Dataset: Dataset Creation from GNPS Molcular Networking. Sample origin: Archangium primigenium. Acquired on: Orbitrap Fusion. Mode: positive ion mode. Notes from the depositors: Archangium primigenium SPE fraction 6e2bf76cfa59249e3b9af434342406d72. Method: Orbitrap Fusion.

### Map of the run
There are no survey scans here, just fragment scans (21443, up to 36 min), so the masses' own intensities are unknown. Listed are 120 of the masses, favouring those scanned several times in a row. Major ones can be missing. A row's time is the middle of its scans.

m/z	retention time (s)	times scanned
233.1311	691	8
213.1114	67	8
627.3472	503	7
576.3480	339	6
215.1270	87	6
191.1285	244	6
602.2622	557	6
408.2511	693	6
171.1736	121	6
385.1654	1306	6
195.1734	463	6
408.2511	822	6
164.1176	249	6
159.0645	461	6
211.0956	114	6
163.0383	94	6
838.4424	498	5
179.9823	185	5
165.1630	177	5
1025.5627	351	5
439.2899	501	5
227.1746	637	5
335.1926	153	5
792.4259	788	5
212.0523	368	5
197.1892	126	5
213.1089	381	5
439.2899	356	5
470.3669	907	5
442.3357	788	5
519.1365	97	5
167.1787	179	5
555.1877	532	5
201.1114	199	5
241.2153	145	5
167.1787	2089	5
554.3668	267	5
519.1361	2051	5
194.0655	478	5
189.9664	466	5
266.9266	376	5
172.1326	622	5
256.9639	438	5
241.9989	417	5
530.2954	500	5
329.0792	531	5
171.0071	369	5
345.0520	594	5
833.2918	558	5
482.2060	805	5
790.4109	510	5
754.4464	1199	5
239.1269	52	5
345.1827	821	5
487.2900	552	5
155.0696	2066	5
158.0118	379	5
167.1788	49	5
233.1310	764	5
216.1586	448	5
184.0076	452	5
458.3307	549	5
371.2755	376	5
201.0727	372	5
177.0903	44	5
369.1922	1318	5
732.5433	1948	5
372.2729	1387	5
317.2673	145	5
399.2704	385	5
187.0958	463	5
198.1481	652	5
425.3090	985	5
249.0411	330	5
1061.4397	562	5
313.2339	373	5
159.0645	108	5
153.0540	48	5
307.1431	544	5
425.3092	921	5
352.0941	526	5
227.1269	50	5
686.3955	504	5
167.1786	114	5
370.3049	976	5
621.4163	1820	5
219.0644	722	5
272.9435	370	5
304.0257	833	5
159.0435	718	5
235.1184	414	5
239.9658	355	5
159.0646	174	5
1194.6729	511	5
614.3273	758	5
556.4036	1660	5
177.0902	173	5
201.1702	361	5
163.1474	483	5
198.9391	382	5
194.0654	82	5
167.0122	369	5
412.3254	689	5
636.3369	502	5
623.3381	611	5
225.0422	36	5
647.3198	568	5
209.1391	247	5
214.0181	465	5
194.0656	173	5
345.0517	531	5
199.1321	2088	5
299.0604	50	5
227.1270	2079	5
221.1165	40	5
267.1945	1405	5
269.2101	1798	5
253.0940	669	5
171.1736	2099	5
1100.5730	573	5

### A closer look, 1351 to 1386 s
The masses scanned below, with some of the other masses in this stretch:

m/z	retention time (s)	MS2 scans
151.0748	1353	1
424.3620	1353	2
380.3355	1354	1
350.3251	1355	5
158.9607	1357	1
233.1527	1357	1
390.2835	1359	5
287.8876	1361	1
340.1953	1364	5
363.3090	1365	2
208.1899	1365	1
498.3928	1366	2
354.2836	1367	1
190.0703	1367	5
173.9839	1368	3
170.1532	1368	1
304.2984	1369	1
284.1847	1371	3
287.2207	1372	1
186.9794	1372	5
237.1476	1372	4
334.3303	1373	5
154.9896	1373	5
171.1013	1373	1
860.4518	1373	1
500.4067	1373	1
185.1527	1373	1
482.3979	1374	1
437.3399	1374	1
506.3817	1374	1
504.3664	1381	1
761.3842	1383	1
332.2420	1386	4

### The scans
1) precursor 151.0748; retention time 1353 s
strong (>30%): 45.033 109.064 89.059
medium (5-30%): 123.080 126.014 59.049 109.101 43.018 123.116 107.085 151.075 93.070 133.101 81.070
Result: Likely formula C9H10O2 ([M+H]+, ion C9H11O2+).
Peaks: m/z 151.075 C9H11O2+ (precursor); m/z 123.080 C8H11O+ (CO lost); m/z 109.064 C7H9O+ (C2H2O lost); m/z 107.085 C8H11+ (CO2 lost); m/z 93.070 C7H9+ (C2H2O2 lost); m/z 81.070 C6H9+ (C3H2O2 lost); m/z 59.049 C3H7O+ (C6H4O lost); m/z 45.033 C2H5O+; m/z 43.018 C2H3O+
Candidates for C9H10O2 [M+H]+, with the chance of each: p-Tolyl acetate, CC(=O)Oc1ccc(C)cc1: 4%; Acetoanisole, COc1ccc(C(C)=O)cc1: 4%; o-Tolyl acetate, CC(=O)Oc1ccccc1C: 4%; none of these: 88%

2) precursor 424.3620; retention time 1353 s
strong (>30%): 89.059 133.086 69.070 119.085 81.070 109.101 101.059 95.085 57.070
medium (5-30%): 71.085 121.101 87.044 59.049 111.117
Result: [M+NH4]+ of C22H46O6; probably Laureth-5, CCCCCCCCCCCCOCCOCCOCCOCCOCCO or a near isomer.
Peaks: m/z 121.101 C9H13+; m/z 119.085 C9H11+; m/z 111.117 C8H15+; m/z 109.101 C8H13+; m/z 101.059 C5H9O2+; m/z 95.085 C7H11+; m/z 87.044 C4H7O2+; m/z 81.070 C6H9+; m/z 71.085 C5H11+; m/z 69.070 C5H9+; m/z 59.049 C3H7O+; m/z 57.070 C4H9+
Candidates for C22H46O6 [M+NH4]+, with the chance of each: Laureth-5, CCCCCCCCCCCCOCCOCCOCCOCCOCCO: 26%; CCCCCCC(C)CCCCOCCOCCOCCOCCOCCO: 3%; CCCCCCCCC(C)CCOCCOCCOCCOCCOCCO: 3%; none of these: 68%

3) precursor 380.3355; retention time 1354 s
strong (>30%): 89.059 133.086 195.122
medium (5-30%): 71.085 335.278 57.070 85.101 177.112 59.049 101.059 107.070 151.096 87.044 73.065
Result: [M+NH4]+ of C20H42O5; probably 3,6,9,12-Tetraoxatetracosan-1-ol, CCCCCCCCCCCCOCCOCCOCCOCCO or a near isomer. Likely class: Organooxygen compounds.
Peaks: m/z 335.278 C18H39O5+ (C2H7N lost); m/z 195.122 C8H19O5+; m/z 151.096 C6H15O4+; m/z 107.070 C4H11O3+; m/z 101.059 C5H9O2+; m/z 87.044 C4H7O2+; m/z 85.101 C6H13+; m/z 73.065 C4H9O+; m/z 71.085 C5H11+; m/z 59.049 C3H7O+; m/z 57.070 C4H9+

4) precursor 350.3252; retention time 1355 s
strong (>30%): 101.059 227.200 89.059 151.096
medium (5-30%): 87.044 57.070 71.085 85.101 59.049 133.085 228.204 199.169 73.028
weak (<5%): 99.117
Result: Likely formula C19H40O4 ([M+NH4]+, ion C19H44NO4+).
Peaks: m/z 151.096 C6H15O4+; m/z 101.059 C5H9O2+; m/z 87.044 C4H7O2+; m/z 85.101 C6H13+; m/z 73.028 C3H5O2+; m/z 71.085 C5H11+; m/z 59.049 C3H7O+; m/z 57.070 C4H9+
Candidates for C19H40O4 [M+NH4]+, with the chance of each: 2-[2-(2-tridecoxyethoxy)ethoxy]ethanol, CCCCCCCCCCCCCOCCOCCOCCO: 45%; 2-[2-[2-(11-methyldodecoxy)ethoxy]ethoxy]ethanol, CC(C)CCCCCCCCCCOCCOCCOCCO: 5%; none of these: 50%

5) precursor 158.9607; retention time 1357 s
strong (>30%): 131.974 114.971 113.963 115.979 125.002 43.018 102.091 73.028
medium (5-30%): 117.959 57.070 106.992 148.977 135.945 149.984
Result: Likely iron adduct ion: FeC3H5NO3+.

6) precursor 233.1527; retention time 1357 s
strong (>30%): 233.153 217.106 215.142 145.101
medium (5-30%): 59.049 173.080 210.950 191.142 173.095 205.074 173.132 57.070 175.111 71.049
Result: The ion is C15H21O2+.
Peaks: m/z 233.153 C15H21O2+ (precursor); m/z 215.142 C15H19O+ (H2O lost); m/z 191.142 C13H19O+ (C2H2O lost); m/z 175.111 C12H15O+ (C3H6O lost); m/z 173.132 C13H17+ (C2H4O2 lost); m/z 173.095 C12H13O+ (C3H8O lost); m/z 145.101 C11H13+ (C4H8O2 lost); m/z 71.049 C4H7O+; m/z 59.049 C3H7O+; m/z 57.070 C4H9+

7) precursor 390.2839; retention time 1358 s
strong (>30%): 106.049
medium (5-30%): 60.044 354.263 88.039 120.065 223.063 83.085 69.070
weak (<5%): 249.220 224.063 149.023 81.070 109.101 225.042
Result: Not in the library, but it fragments like 3-hydroxyhexadecanoyl serine (CCCCCCCCCCCCCC(O)CC(=O)NC(CO)C(=O)O) offset by +30.0106 = +CH2O. 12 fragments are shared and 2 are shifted. Ion C20H40NO6+, neutral C20H39NO6. The scaffold is a hypothesis.
Peaks: m/z 354.263 C20H36NO4+ (2 H2O lost); m/z 249.220 C17H29O+; m/z 109.101 C8H13+; m/z 106.049 C3H8NO3+; m/z 88.039 C3H6NO2+; m/z 83.085 C6H11+; m/z 81.070 C6H9+; m/z 69.070 C5H9+; m/z 60.044 C2H6NO+

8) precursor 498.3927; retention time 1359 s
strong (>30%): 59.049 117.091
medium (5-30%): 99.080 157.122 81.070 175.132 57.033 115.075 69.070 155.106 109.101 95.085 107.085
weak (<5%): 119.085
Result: Level 4: C32H52NO3+.
Peaks: m/z 175.132 C9H19O3+; m/z 157.122 C9H17O2+; m/z 155.106 C9H15O2+; m/z 119.085 C9H11+; m/z 117.091 C6H13O2+; m/z 115.075 C6H11O2+; m/z 109.101 C8H13+; m/z 107.085 C8H11+; m/z 99.080 C6H11O+; m/z 95.085 C7H11+; m/z 81.070 C6H9+; m/z 69.070 C5H9+; m/z 59.049 C3H7O+; m/z 57.033 C3H5O+

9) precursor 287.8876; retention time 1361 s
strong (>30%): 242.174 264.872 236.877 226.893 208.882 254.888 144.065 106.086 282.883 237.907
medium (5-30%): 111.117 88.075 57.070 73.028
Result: Low-mass fragments fit 73.028 C3H5O2+, 57.070 C4H9+.

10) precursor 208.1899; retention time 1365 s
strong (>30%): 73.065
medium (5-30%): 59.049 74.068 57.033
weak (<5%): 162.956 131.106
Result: Likely formula C10H22O3 ([M+NH4]+, ion C10H26NO3+).
Peaks: m/z 73.065 C4H9O+; m/z 59.049 C3H7O+; m/z 57.033 C3H5O+

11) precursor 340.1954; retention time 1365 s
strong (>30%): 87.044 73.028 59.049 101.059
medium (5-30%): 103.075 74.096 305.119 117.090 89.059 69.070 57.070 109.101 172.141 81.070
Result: The ion is C14H30NO8+.
Peaks: m/z 117.090 C6H13O2+; m/z 109.101 C8H13+; m/z 103.075 C5H11O2+; m/z 101.059 C5H9O2+; m/z 89.059 C4H9O2+; m/z 87.044 C4H7O2+; m/z 81.070 C6H9+; m/z 73.028 C3H5O2+; m/z 69.070 C5H9+; m/z 59.049 C3H7O+; m/z 57.070 C4H9+

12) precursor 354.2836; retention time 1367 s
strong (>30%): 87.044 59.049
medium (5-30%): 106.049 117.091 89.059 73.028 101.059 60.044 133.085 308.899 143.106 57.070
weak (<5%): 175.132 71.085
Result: Ion formula probably C17H40NO6+. Likely class: Organooxygen compounds.
Peaks: m/z 175.132 C9H19O3+; m/z 143.106 C8H15O2+; m/z 133.085 C6H13O3+; m/z 117.091 C6H13O2+; m/z 101.059 C5H9O2+; m/z 89.059 C4H9O2+; m/z 87.044 C4H7O2+; m/z 73.028 C3H5O2+; m/z 59.049 C3H7O+; m/z 57.070 C4H9+

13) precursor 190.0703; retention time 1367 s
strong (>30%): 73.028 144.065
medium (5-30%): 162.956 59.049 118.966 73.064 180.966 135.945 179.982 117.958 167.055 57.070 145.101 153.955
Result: Likely formula C7H11NO5 ([M+H]+, ion C7H12NO5+).
Peaks: m/z 144.065 C6H10NO3+ (CH2O2 lost); m/z 73.064 C4H9O+; m/z 73.028 C3H5O2+; m/z 59.049 C3H7O+; m/z 57.070 C4H9+

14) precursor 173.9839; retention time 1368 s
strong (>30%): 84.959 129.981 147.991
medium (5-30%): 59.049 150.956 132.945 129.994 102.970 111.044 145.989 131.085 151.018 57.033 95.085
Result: Precursor loses CO2 to 129.994.

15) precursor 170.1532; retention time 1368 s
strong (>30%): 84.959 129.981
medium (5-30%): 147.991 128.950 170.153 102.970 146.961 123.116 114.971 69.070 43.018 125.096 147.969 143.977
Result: Likely formula C10H16O ([M+NH4]+, ion C10H20NO+). Much of the strong signal is not assigned to this ion.

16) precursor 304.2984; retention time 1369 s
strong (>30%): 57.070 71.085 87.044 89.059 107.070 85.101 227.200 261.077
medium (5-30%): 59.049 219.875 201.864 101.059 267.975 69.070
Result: Low-mass fragments fit 101.059 C5H9O2+, 89.059 C4H9O2+, 87.044 C4H7O2+, 85.101 C6H13+, 71.085 C5H11+, 69.070 C5H9+, 59.049 C3H7O+, 57.070 C4H9+.

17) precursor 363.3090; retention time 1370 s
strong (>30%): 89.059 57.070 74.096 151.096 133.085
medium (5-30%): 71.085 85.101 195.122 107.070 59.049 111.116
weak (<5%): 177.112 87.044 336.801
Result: Tentatively 2-[2-[2-[2-(5-methylundecoxy)ethoxy]ethoxy]ethoxy]ethanol, CCCCCCC(C)CCCCOCCOCCOCCOCCO or a related isomer (C20H42O5, [M+H]+). Likely class: Organooxygen compounds.
Peaks: m/z 195.122 C8H19O5+; m/z 151.096 C6H15O4+; m/z 111.116 C8H15+; m/z 107.070 C4H11O3+; m/z 87.044 C4H7O2+; m/z 85.101 C6H13+; m/z 71.085 C5H11+; m/z 59.049 C3H7O+; m/z 57.070 C4H9+

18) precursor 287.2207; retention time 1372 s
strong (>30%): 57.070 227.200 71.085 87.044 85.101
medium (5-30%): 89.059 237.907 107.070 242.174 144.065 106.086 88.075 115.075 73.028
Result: Likely formula C16H30O4 ([M+H]+, ion C16H31O4+).
Peaks: m/z 227.200 C14H27O2+ (C2H4O2 lost); m/z 115.075 C6H11O2+; m/z 107.070 C4H11O3+; m/z 87.044 C4H7O2+; m/z 85.101 C6H13+; m/z 73.028 C3H5O2+; m/z 71.085 C5H11+; m/z 57.070 C4H9+

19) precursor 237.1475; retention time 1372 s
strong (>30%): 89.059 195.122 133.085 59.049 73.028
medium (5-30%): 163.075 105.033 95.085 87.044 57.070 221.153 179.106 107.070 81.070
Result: Likely formula C14H20O3 ([M+H]+, ion C14H21O3+).
Peaks: m/z 179.106 C11H15O2+ (C3H6O lost); m/z 163.075 C10H11O2+ (C4H10O lost); m/z 107.070 C4H11O3+; m/z 105.033 C7H5O+; m/z 95.085 C7H11+; m/z 87.044 C4H7O2+; m/z 81.070 C6H9+; m/z 73.028 C3H5O2+; m/z 59.049 C3H7O+; m/z 57.070 C4H9+

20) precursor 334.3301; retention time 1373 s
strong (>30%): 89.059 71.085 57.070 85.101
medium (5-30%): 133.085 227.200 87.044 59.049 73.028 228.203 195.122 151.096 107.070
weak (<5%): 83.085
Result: Likely formula C19H40O3 ([M+NH4]+, ion C19H44NO3+).
Peaks: m/z 107.070 C4H11O3+; m/z 87.044 C4H7O2+; m/z 85.101 C6H13+; m/z 83.085 C6H11+; m/z 73.028 C3H5O2+; m/z 71.085 C5H11+; m/z 59.049 C3H7O+; m/z 57.070 C4H9+
Candidates for C19H40O3 [M+NH4]+, with the chance of each: 2-(2-pentadecoxyethoxy)ethanol, CCCCCCCCCCCCCCCOCCOCCO: 46%; none of these: 54%

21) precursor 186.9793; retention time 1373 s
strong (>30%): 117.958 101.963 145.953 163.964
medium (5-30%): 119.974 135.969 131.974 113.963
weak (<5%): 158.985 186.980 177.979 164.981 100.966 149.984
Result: Likely inorganic or metal-containing ion.

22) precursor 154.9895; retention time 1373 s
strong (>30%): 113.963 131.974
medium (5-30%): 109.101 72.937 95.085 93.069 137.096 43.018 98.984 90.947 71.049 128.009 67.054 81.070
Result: Likely iron adduct ion: FeC4H7N2O+.

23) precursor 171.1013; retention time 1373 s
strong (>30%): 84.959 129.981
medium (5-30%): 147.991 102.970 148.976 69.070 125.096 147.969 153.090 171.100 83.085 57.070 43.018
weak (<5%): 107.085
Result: Ion formula probably C9H15O3+. This ion alone may not settle the call. Much of the strong signal is not assigned to this ion.

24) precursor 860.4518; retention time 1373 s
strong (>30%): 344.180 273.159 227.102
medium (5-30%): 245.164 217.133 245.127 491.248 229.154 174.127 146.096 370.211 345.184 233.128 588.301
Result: Low-mass fragments fit 174.127 C12H16N+, 146.096 C10H12N+.

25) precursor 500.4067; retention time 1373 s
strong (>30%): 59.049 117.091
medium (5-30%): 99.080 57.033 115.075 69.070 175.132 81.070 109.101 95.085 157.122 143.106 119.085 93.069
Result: Likely formula C32H50O3 ([M+NH4]+, ion C32H54NO3+). A better scan would help confirm this.
Peaks: m/z 175.132 C9H19O3+; m/z 157.122 C9H17O2+; m/z 143.106 C8H15O2+; m/z 119.085 C9H11+; m/z 117.091 C6H13O2+; m/z 115.075 C6H11O2+; m/z 109.101 C8H13+; m/z 99.080 C6H11O+; m/z 95.085 C7H11+; m/z 93.069 C7H9+; m/z 81.070 C6H9+; m/z 69.070 C5H9+; m/z 59.049 C3H7O+; m/z 57.033 C3H5O+

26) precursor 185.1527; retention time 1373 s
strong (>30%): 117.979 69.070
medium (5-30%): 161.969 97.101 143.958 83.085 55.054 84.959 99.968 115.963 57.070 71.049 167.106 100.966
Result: Likely formula C11H20O2 ([M+H]+, ion C11H21O2+). Much of the strong signal is not assigned to this ion.

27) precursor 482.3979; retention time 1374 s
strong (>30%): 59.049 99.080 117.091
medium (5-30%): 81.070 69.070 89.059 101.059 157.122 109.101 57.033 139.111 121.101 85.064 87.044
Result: Ion formula probably C32H52NO2+. This ion alone may not settle the call.
Peaks: m/z 157.122 C9H17O2+; m/z 139.111 C9H15O+; m/z 121.101 C9H13+; m/z 117.091 C6H13O2+; m/z 109.101 C8H13+; m/z 101.059 C5H9O2+; m/z 99.080 C6H11O+; m/z 87.044 C4H7O2+; m/z 85.064 C5H9O+; m/z 81.070 C6H9+; m/z 69.070 C5H9+; m/z 59.049 C3H7O+; m/z 57.033 C3H5O+

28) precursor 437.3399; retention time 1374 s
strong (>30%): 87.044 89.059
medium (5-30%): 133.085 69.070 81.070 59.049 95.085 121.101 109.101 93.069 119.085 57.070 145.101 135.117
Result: Ion formula probably C30H45O2+.
Peaks: m/z 145.101 C11H13+; m/z 135.117 C10H15+; m/z 121.101 C9H13+; m/z 119.085 C9H11+; m/z 109.101 C8H13+; m/z 95.085 C7H11+; m/z 93.069 C7H9+; m/z 87.044 C4H7O2+; m/z 81.070 C6H9+; m/z 69.070 C5H9+; m/z 59.049 C3H7O+; m/z 57.070 C4H9+

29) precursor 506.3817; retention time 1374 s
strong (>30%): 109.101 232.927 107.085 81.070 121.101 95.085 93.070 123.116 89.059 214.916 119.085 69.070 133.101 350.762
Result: Likely formula C30H48O5 ([M+NH4]+, ion C30H52NO5+).
Peaks: m/z 133.101 C10H13+; m/z 123.116 C9H15+; m/z 121.101 C9H13+; m/z 119.085 C9H11+; m/z 109.101 C8H13+; m/z 107.085 C8H11+; m/z 95.085 C7H11+; m/z 93.070 C7H9+; m/z 81.070 C6H9+; m/z 69.070 C5H9+
Candidates for C30H48O5 [M+NH4]+, with the chance of each: Orthosphenic acid, CC1C23CCC4C(C)(CCC5(C)C6CC(C)(C(=O)O)CCC6(C)CCC45C)C2CC(O)C1(O)OC3: 39%; Asiatic Acid, CC1CCC2(C(=O)O)CCC3(C)C(=CCC4C5(C)CC(O)C(O)C(C)(CO)C5CCC43C)C2C1C: 23%; C=C(CC(=O)OO)C1CCC2C3(C)CCC(C(C)CC=CC(C)(C)OO)C3(C)CCC23CC13CC: 6%; CC1(C)CCC2(C(=O)O)CCC3(C)C(=CCC4C(C)(CCC(=O)O)C(C(C)(C)O)CCC43C)C2C1: 3%; none of these: 29%

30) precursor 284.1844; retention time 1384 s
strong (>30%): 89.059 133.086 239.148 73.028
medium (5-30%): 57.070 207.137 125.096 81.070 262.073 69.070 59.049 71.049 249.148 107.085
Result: Ion formula probably C15H26NO4+.
Peaks: m/z 249.148 C15H21O3+ (H2O + NH3 lost); m/z 207.137 C13H19O2+ (C2H7NO2 lost); m/z 125.096 C8H13O+; m/z 107.085 C8H11+; m/z 81.070 C6H9+; m/z 73.028 C3H5O2+; m/z 71.049 C4H7O+; m/z 69.070 C5H9+; m/z 59.049 C3H7O+; m/z 57.070 C4H9+

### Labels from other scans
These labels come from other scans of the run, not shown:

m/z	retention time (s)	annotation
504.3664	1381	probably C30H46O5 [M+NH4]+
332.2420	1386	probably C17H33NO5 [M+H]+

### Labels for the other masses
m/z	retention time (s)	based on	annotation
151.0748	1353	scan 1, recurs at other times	probably C9H10O2 [M+H]+ (perhaps background, or a peak's tail)
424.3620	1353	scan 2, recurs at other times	likely Laureth-5 or an isomer, C22H46O6 [M+NH4]+, usually a lab contaminant (perhaps background, or a peak's tail)
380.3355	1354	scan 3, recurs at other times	likely 3,6,9,12-Tetraoxatetracosan-1-ol or an isomer, C20H42O5 [M+NH4]+, usually a lab contaminant (perhaps background, or a peak's tail)
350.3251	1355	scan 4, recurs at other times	probably C19H40O4 [M+NH4]+ (perhaps background, or a peak's tail)
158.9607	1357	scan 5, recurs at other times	probably an iron adduct ion (perhaps background, or a peak's tail)
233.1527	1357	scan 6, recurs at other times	C15H21O2+ (perhaps background, or a peak's tail)
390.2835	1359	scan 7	C20H40NO6+
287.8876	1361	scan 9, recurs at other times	unknown (perhaps background, or a peak's tail)
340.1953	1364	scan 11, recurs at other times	C14H30NO8+ (perhaps background, or a peak's tail)
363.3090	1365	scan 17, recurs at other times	tentatively 2-[2-[2-[2-(5-methylundecoxy)ethoxy]ethoxy]ethoxy]ethanol or an isomer, C20H42O5 [M+H]+, usually a lab contaminant (perhaps background, or a peak's tail)
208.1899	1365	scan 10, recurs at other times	probably C10H22O3 [M+NH4]+ (perhaps background, or a peak's tail)
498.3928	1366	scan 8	C32H52NO3+
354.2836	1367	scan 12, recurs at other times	tentatively C17H40NO6+ (perhaps background, or a peak's tail)
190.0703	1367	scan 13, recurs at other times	probably C7H11NO5 [M+H]+ (perhaps background, or a peak's tail)
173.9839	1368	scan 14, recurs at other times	unknown (perhaps background, or a peak's tail)
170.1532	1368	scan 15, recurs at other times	probably C10H16O [M+NH4]+ (the spectrum may be mixed) (perhaps background, or a peak's tail)
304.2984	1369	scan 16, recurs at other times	unknown (perhaps background, or a peak's tail)
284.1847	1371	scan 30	tentatively C15H26NO4+
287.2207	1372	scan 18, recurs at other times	probably C16H30O4 [M+H]+ (perhaps background, or a peak's tail)
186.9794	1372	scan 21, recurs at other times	probably an inorganic or metal-containing ion (perhaps background, or a peak's tail)
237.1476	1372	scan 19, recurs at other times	probably C14H20O3 [M+H]+ (perhaps background, or a peak's tail)
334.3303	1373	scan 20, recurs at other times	probably C19H40O3 [M+NH4]+ (perhaps background, or a peak's tail)
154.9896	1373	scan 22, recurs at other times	probably an iron adduct ion (perhaps background, or a peak's tail)
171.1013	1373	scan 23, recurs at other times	tentatively C9H15O3+ (the spectrum may be mixed) (perhaps background, or a peak's tail)
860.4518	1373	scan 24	unknown
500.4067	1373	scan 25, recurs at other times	probably C32H50O3 [M+NH4]+ (perhaps background, or a peak's tail)
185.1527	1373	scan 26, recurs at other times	probably C11H20O2 [M+H]+ (the spectrum may be mixed) (perhaps background, or a peak's tail)
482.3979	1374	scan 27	tentatively C32H52NO2+
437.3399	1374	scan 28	tentatively C30H45O2+
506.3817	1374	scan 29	probably C30H48O5 [M+NH4]+
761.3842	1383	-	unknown